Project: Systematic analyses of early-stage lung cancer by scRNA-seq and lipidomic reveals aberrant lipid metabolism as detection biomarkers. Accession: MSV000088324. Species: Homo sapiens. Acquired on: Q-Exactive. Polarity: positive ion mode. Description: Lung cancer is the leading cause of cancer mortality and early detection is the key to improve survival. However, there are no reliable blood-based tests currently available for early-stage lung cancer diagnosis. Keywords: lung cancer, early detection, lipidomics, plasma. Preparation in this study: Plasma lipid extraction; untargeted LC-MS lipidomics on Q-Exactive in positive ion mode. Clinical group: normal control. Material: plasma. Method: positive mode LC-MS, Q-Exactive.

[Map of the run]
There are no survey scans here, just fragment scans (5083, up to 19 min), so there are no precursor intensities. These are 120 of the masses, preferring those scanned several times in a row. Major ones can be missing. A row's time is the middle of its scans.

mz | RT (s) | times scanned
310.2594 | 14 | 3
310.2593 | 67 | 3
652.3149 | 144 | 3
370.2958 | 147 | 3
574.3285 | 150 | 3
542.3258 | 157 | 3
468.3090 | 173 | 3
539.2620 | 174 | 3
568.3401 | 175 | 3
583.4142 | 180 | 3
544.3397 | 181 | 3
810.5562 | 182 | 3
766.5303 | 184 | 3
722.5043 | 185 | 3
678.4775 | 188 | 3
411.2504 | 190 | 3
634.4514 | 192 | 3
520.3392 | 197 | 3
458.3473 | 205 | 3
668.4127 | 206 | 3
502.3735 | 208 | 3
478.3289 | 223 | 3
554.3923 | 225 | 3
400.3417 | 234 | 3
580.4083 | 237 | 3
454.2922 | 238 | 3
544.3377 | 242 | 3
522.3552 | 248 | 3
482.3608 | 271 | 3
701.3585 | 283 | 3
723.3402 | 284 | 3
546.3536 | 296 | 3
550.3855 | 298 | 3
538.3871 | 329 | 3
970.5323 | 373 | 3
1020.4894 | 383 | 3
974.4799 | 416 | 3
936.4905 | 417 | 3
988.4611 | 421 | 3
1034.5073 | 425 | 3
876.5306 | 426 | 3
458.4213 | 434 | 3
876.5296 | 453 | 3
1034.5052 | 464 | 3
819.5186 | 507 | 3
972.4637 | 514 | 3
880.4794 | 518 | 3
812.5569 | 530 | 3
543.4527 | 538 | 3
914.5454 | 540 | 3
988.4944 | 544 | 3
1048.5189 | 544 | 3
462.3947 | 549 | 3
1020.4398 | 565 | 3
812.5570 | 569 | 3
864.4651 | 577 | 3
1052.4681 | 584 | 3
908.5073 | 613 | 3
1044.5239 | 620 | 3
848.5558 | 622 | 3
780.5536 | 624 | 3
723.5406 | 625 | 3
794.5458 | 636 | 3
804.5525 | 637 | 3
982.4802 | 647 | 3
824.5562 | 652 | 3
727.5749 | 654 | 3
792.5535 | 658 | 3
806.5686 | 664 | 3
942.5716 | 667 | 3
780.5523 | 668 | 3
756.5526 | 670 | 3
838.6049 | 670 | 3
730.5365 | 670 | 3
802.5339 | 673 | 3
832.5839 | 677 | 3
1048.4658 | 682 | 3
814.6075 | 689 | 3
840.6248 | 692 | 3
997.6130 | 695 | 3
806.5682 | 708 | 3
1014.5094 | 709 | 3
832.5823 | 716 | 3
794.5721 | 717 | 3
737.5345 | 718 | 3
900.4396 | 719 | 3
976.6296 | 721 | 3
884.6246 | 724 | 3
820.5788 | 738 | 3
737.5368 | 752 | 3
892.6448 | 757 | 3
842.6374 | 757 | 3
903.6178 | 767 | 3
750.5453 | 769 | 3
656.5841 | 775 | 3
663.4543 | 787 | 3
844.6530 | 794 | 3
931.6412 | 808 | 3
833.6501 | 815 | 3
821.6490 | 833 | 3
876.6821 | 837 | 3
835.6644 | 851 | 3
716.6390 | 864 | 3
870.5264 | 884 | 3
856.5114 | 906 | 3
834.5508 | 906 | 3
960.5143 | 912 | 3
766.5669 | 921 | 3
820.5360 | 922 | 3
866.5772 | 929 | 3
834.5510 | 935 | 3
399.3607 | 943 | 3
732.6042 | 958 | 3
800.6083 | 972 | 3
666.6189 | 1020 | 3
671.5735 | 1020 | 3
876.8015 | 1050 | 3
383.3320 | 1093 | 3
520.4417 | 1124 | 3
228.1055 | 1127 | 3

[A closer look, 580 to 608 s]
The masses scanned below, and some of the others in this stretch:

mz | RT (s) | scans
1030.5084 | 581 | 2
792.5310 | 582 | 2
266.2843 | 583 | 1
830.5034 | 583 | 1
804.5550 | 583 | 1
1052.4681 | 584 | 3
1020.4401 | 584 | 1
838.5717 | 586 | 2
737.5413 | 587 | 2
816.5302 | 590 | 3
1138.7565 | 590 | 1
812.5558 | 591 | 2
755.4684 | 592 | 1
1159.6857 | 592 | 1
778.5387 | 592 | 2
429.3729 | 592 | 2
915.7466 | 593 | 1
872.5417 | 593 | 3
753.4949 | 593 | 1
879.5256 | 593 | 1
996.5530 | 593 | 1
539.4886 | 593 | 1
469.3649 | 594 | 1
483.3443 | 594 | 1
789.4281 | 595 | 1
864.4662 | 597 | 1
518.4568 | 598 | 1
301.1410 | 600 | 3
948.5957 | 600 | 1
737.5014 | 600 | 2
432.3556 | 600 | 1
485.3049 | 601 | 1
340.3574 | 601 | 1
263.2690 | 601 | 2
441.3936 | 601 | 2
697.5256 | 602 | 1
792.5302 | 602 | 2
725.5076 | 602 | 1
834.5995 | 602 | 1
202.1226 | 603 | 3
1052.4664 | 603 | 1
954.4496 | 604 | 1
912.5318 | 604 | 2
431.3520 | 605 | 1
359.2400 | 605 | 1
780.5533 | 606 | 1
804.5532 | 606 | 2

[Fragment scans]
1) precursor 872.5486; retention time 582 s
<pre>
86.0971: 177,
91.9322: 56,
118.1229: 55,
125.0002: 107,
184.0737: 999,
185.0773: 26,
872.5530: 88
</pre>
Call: Best ion formula, uncertain: C47H80NNaO10P+. This ion alone may not settle the call.
Peaks:
  86.0971 C5H12N+
  118.1229 C6H16NO+
  872.5530 C47H80NNaO10P+ (precursor)

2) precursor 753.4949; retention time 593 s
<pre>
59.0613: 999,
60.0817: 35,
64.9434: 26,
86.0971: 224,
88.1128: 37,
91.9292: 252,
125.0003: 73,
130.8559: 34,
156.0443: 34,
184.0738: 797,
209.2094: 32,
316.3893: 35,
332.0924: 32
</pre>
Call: Low-mass fragments fit 86.0971 C5H12N+, 59.0613 C2H7N2+.

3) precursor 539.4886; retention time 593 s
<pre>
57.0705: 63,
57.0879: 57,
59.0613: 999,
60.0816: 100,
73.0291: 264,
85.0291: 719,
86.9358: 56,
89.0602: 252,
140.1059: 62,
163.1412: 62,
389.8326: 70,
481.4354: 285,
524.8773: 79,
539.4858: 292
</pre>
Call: Low-mass fragments fit 89.0602 C4H9O2+, 85.0291 C4H5O2+, 73.0291 C3H5O2+, 60.0816 C3H10N+, 59.0613 C2H7N2+, 57.0705 C4H9+. Ranked ion formulas (unconfirmed): C31H63N4O3+ 0.48.

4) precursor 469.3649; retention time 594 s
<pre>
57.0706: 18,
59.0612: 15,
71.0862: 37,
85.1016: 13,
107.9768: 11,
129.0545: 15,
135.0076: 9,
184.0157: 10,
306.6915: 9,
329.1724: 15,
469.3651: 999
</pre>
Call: Low-mass fragments fit 85.1016 C6H13+, 71.0862 C5H11+, 59.0612 C2H7N2+, 57.0706 C4H9+. Ranked ion formulas (unconfirmed): C26H49N2O5+ 0.19.

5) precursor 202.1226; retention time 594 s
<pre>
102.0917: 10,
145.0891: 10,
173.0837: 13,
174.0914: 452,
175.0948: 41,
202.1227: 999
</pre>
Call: Tentatively 6-ethoxy-2,4-dimethylquinoline, CCOc1ccc2nc(C)cc(C)c2c1 (C13H15NO, [M+H]+).
Peaks:
  174.0914 C11H12NO+ (loss of C2H4)
  202.1227 C13H16NO+ (precursor)
Candidates for C13H15NO [M+H]+, with the chance of each:
  6-ethoxy-2,4-dimethylquinoline, CCOc1ccc2nc(C)cc(C)c2c1 66%
  not listed 34%

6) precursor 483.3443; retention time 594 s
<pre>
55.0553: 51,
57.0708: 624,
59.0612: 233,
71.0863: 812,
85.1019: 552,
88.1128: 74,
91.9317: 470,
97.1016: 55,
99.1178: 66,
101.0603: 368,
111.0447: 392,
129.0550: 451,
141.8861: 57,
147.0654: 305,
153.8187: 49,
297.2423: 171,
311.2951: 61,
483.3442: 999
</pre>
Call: Tentatively 2-O-(8-methylnonyl) 1-O-undecyl benzene-1,2-dicarboxylate, CCCCCCCCCCCOC(=O)c1ccccc1C(=O)OCCCCCCCC(C)C or a related isomer (C29H48O4, [M+Na]+). This ion alone may not settle the call.
Peaks:
  55.0553 C4H7+
  57.0708 C4H9+
  71.0863 C5H11+
  85.1019 C6H13+
  97.1016 C7H13+
  99.1178 C7H15+
  101.0603 C5H9O2+
  111.0447 C6H7O2+
  129.0550 C6H9O3+
  147.0654 C6H11O4+
  311.2951 C20H39O2+
  483.3442 C29H48NaO4+ (precursor)

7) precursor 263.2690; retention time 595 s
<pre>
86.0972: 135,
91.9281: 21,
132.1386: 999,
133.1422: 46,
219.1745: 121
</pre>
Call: Best ion formula, uncertain: C14H35N2O2+.
Peaks:
  86.0972 C5H12N+
  132.1386 C7H18NO+

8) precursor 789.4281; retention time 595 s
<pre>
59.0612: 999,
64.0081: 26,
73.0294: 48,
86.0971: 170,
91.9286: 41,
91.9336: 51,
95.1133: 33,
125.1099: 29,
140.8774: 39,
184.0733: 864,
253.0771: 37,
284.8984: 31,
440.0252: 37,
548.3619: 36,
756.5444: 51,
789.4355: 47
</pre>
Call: Low-mass fragments fit 86.0971 C5H12N+, 59.0612 C2H7N2+.

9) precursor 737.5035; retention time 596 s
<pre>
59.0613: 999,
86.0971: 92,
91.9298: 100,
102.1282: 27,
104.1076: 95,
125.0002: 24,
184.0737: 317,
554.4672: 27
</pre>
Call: Low-mass fragments fit 104.1076 C5H14NO+, 86.0971 C5H12N+, 59.0613 C2H7N2+.

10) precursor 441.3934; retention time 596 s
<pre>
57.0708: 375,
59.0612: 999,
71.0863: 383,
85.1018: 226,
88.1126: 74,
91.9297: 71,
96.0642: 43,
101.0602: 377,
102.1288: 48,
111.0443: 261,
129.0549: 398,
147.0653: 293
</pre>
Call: C27H53O4+; most likely C27H52O4 as [M+H]+. No structure assigned. Likely class: Fatty Acyls.
Peaks:
  57.0708 C4H9+
  71.0863 C5H11+
  85.1018 C6H13+
  101.0602 C5H9O2+
  111.0443 C6H7O2+
  129.0549 C6H9O3+
  147.0653 C6H11O4+
Candidates for C27H52O4 [M+H]+, with the chance of each:
  CCCCCCCCCCCCCOC(=O)CCCCC(=O)OCCCCCCCC (in silico) 14%
  not listed 86%

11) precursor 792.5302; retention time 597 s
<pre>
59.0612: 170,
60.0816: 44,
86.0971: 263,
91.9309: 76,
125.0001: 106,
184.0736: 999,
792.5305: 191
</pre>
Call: Low-mass fragments fit 86.0971 C5H12N+, 59.0612 C2H7N2+.

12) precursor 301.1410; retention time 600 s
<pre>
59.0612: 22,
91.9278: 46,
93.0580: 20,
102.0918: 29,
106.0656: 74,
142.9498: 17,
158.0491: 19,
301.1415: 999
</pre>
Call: Low-mass fragments fit 106.0656 C7H8N+, 59.0612 C2H7N2+.

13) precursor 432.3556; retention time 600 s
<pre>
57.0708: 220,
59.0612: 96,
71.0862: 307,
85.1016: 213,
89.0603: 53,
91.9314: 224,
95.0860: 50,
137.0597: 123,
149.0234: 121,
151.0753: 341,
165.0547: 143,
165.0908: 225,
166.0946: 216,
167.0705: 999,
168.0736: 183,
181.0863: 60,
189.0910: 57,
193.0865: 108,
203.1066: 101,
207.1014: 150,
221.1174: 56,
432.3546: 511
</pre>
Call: Low-mass fragments fit 89.0603 C4H9O2+, 85.1016 C6H13+, 71.0862 C5H11+, 59.0612 C2H7N2+, 57.0708 C4H9+.

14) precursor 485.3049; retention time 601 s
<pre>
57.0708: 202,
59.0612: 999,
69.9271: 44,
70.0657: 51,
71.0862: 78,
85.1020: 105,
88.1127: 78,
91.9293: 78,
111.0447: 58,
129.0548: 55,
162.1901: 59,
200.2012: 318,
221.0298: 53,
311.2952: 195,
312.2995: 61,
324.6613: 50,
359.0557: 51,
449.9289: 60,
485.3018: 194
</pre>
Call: Low-mass fragments fit 88.1127 C5H14N+, 85.1020 C6H13+, 71.0862 C5H11+, 70.0657 C4H8N+, 59.0612 C2H7N2+, 57.0708 C4H9+. Ranked ion formulas (unconfirmed): C25H45N2O5S+ 0.18.

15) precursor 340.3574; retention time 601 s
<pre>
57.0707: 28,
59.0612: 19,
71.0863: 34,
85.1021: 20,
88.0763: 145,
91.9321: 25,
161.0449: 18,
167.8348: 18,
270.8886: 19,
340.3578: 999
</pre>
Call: C22H46NO+; most likely C22H45NO as [M+H]+. No structure assigned.
Peaks:
  57.0707 C4H9+
  71.0863 C5H11+
  85.1021 C6H13+
  88.0763 C4H10NO+
  340.3578 C22H46NO+ (precursor)
Candidates for C22H45NO [M+H]+, with the chance of each:
  Docosanamide, CCCCCCCCCCCCCCCCCCCCCC(N)=O 8%
  4-octadecylmorpholine, CCCCCCCCCCCCCCCCCCN1CCOCC1 6%
  not listed 86%

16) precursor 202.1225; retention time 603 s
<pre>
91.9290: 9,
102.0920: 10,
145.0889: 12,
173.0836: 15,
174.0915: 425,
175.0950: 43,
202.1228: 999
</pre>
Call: Tentatively 6-ethoxy-2,4-dimethylquinoline, CCOc1ccc2nc(C)cc(C)c2c1 (C13H15NO, [M+H]+). Likely class: Quinolines and derivatives.
Peaks:
  174.0915 C11H12NO+ (loss of C2H4)
  202.1228 C13H16NO+ (precursor)
Candidates for C13H15NO [M+H]+, with the chance of each:
  6-ethoxy-2,4-dimethylquinoline, CCOc1ccc2nc(C)cc(C)c2c1 67%
  not listed 33%

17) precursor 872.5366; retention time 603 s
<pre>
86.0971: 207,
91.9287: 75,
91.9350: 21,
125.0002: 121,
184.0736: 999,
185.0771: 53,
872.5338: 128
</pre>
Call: Best ion formula, uncertain: C47H80NNaO10P+. This ion alone may not settle the call.
Peaks:
  86.0971 C5H12N+

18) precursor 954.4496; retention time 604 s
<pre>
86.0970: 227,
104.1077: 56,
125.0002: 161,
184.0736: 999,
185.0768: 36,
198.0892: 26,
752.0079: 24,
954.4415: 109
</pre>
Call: Low-mass fragments fit 104.1077 C5H14NO+, 86.0970 C5H12N+.

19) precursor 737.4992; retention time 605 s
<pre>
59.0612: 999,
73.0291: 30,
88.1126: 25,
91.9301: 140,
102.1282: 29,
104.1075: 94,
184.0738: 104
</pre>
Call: Low-mass fragments fit 104.1075 C5H14NO+, 59.0612 C2H7N2+.

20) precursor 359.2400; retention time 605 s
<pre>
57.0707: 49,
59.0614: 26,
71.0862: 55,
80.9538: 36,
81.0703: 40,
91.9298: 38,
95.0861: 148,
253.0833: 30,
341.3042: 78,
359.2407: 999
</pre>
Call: C17H36NaO6+; most likely C17H36O6 as [M+Na]+. No structure assigned. Likely class: Organooxygen compounds. This ion alone may not settle the call.
Peaks:
  57.0707 C4H9+
  71.0862 C5H11+
  81.0703 C6H9+
  95.0861 C7H11+
  359.2407 C17H36NaO6+ (precursor)

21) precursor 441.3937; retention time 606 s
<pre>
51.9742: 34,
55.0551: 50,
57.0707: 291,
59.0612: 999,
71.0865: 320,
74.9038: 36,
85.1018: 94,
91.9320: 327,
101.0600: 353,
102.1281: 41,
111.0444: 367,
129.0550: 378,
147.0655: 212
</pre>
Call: C27H53O4+; most likely C27H52O4 as [M+H]+. No structure assigned.
Peaks:
  55.0551 C4H7+
  57.0707 C4H9+
  71.0865 C5H11+
  85.1018 C6H13+
  101.0600 C5H9O2+
  111.0444 C6H7O2+
  129.0550 C6H9O3+
  147.0655 C6H11O4+
Candidates for C27H52O4 [M+H]+, with the chance of each:
  CCCCCCCCCCCCCOC(=O)CCCCC(=O)OCCCCCCCC (in silico) 14%
  not listed 86%

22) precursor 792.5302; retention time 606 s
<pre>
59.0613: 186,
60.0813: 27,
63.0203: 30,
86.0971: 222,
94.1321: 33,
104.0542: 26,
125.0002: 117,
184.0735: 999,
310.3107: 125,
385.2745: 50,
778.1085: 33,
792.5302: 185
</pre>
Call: Low-mass fragments fit 86.0971 C5H12N+, 59.0613 C2H7N2+.

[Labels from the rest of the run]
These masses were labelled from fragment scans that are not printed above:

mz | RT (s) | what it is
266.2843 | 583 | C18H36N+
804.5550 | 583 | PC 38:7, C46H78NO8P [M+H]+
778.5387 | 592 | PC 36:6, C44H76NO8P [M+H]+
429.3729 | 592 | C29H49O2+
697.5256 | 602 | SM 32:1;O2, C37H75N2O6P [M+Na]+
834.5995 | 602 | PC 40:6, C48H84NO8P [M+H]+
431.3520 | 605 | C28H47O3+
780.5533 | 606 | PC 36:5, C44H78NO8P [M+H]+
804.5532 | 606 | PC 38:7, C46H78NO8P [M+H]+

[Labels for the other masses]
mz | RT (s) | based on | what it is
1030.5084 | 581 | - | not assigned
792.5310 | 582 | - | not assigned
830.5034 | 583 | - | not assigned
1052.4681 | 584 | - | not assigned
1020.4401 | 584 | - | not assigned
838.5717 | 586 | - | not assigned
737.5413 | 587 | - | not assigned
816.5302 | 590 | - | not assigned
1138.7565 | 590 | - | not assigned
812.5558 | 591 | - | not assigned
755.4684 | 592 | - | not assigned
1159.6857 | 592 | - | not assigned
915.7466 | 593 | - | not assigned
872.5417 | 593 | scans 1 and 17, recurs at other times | tentatively C47H80NNaO10P+ (perhaps background, or a peak's tail)
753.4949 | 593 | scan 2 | not assigned
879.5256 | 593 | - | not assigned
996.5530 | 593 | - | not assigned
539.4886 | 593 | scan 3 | not assigned
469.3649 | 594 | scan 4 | not assigned
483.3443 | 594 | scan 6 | tentatively 2-O-(8-methylnonyl) 1-O-undecyl benzene-1,2-dicarboxylate or an isomer, C29H48O4 [M+Na]+, usually a lab contaminant
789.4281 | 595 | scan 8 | not assigned
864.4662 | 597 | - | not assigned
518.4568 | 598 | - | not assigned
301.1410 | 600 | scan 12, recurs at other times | not assigned (perhaps background, or a peak's tail)
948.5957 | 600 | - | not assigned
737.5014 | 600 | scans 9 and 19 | not assigned
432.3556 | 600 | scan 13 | not assigned
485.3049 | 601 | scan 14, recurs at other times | not assigned (perhaps background, or a peak's tail)
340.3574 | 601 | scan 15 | probably C22H45NO [M+H]+
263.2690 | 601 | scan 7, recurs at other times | tentatively C14H35N2O2+ (perhaps background, or a peak's tail)
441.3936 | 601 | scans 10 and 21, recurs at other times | probably C27H52O4 [M+H]+ (perhaps background, or a peak's tail)
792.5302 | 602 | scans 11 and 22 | not assigned
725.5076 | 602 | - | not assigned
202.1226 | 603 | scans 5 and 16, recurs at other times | tentatively 6-ethoxy-2,4-dimethylquinoline, C13H15NO [M+H]+ (perhaps background, or a peak's tail)
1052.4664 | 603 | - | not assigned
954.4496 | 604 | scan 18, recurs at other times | not assigned (perhaps background, or a peak's tail)
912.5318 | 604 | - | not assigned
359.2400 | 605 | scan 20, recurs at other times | probably C17H36O6 [M+Na]+ (perhaps background, or a peak's tail)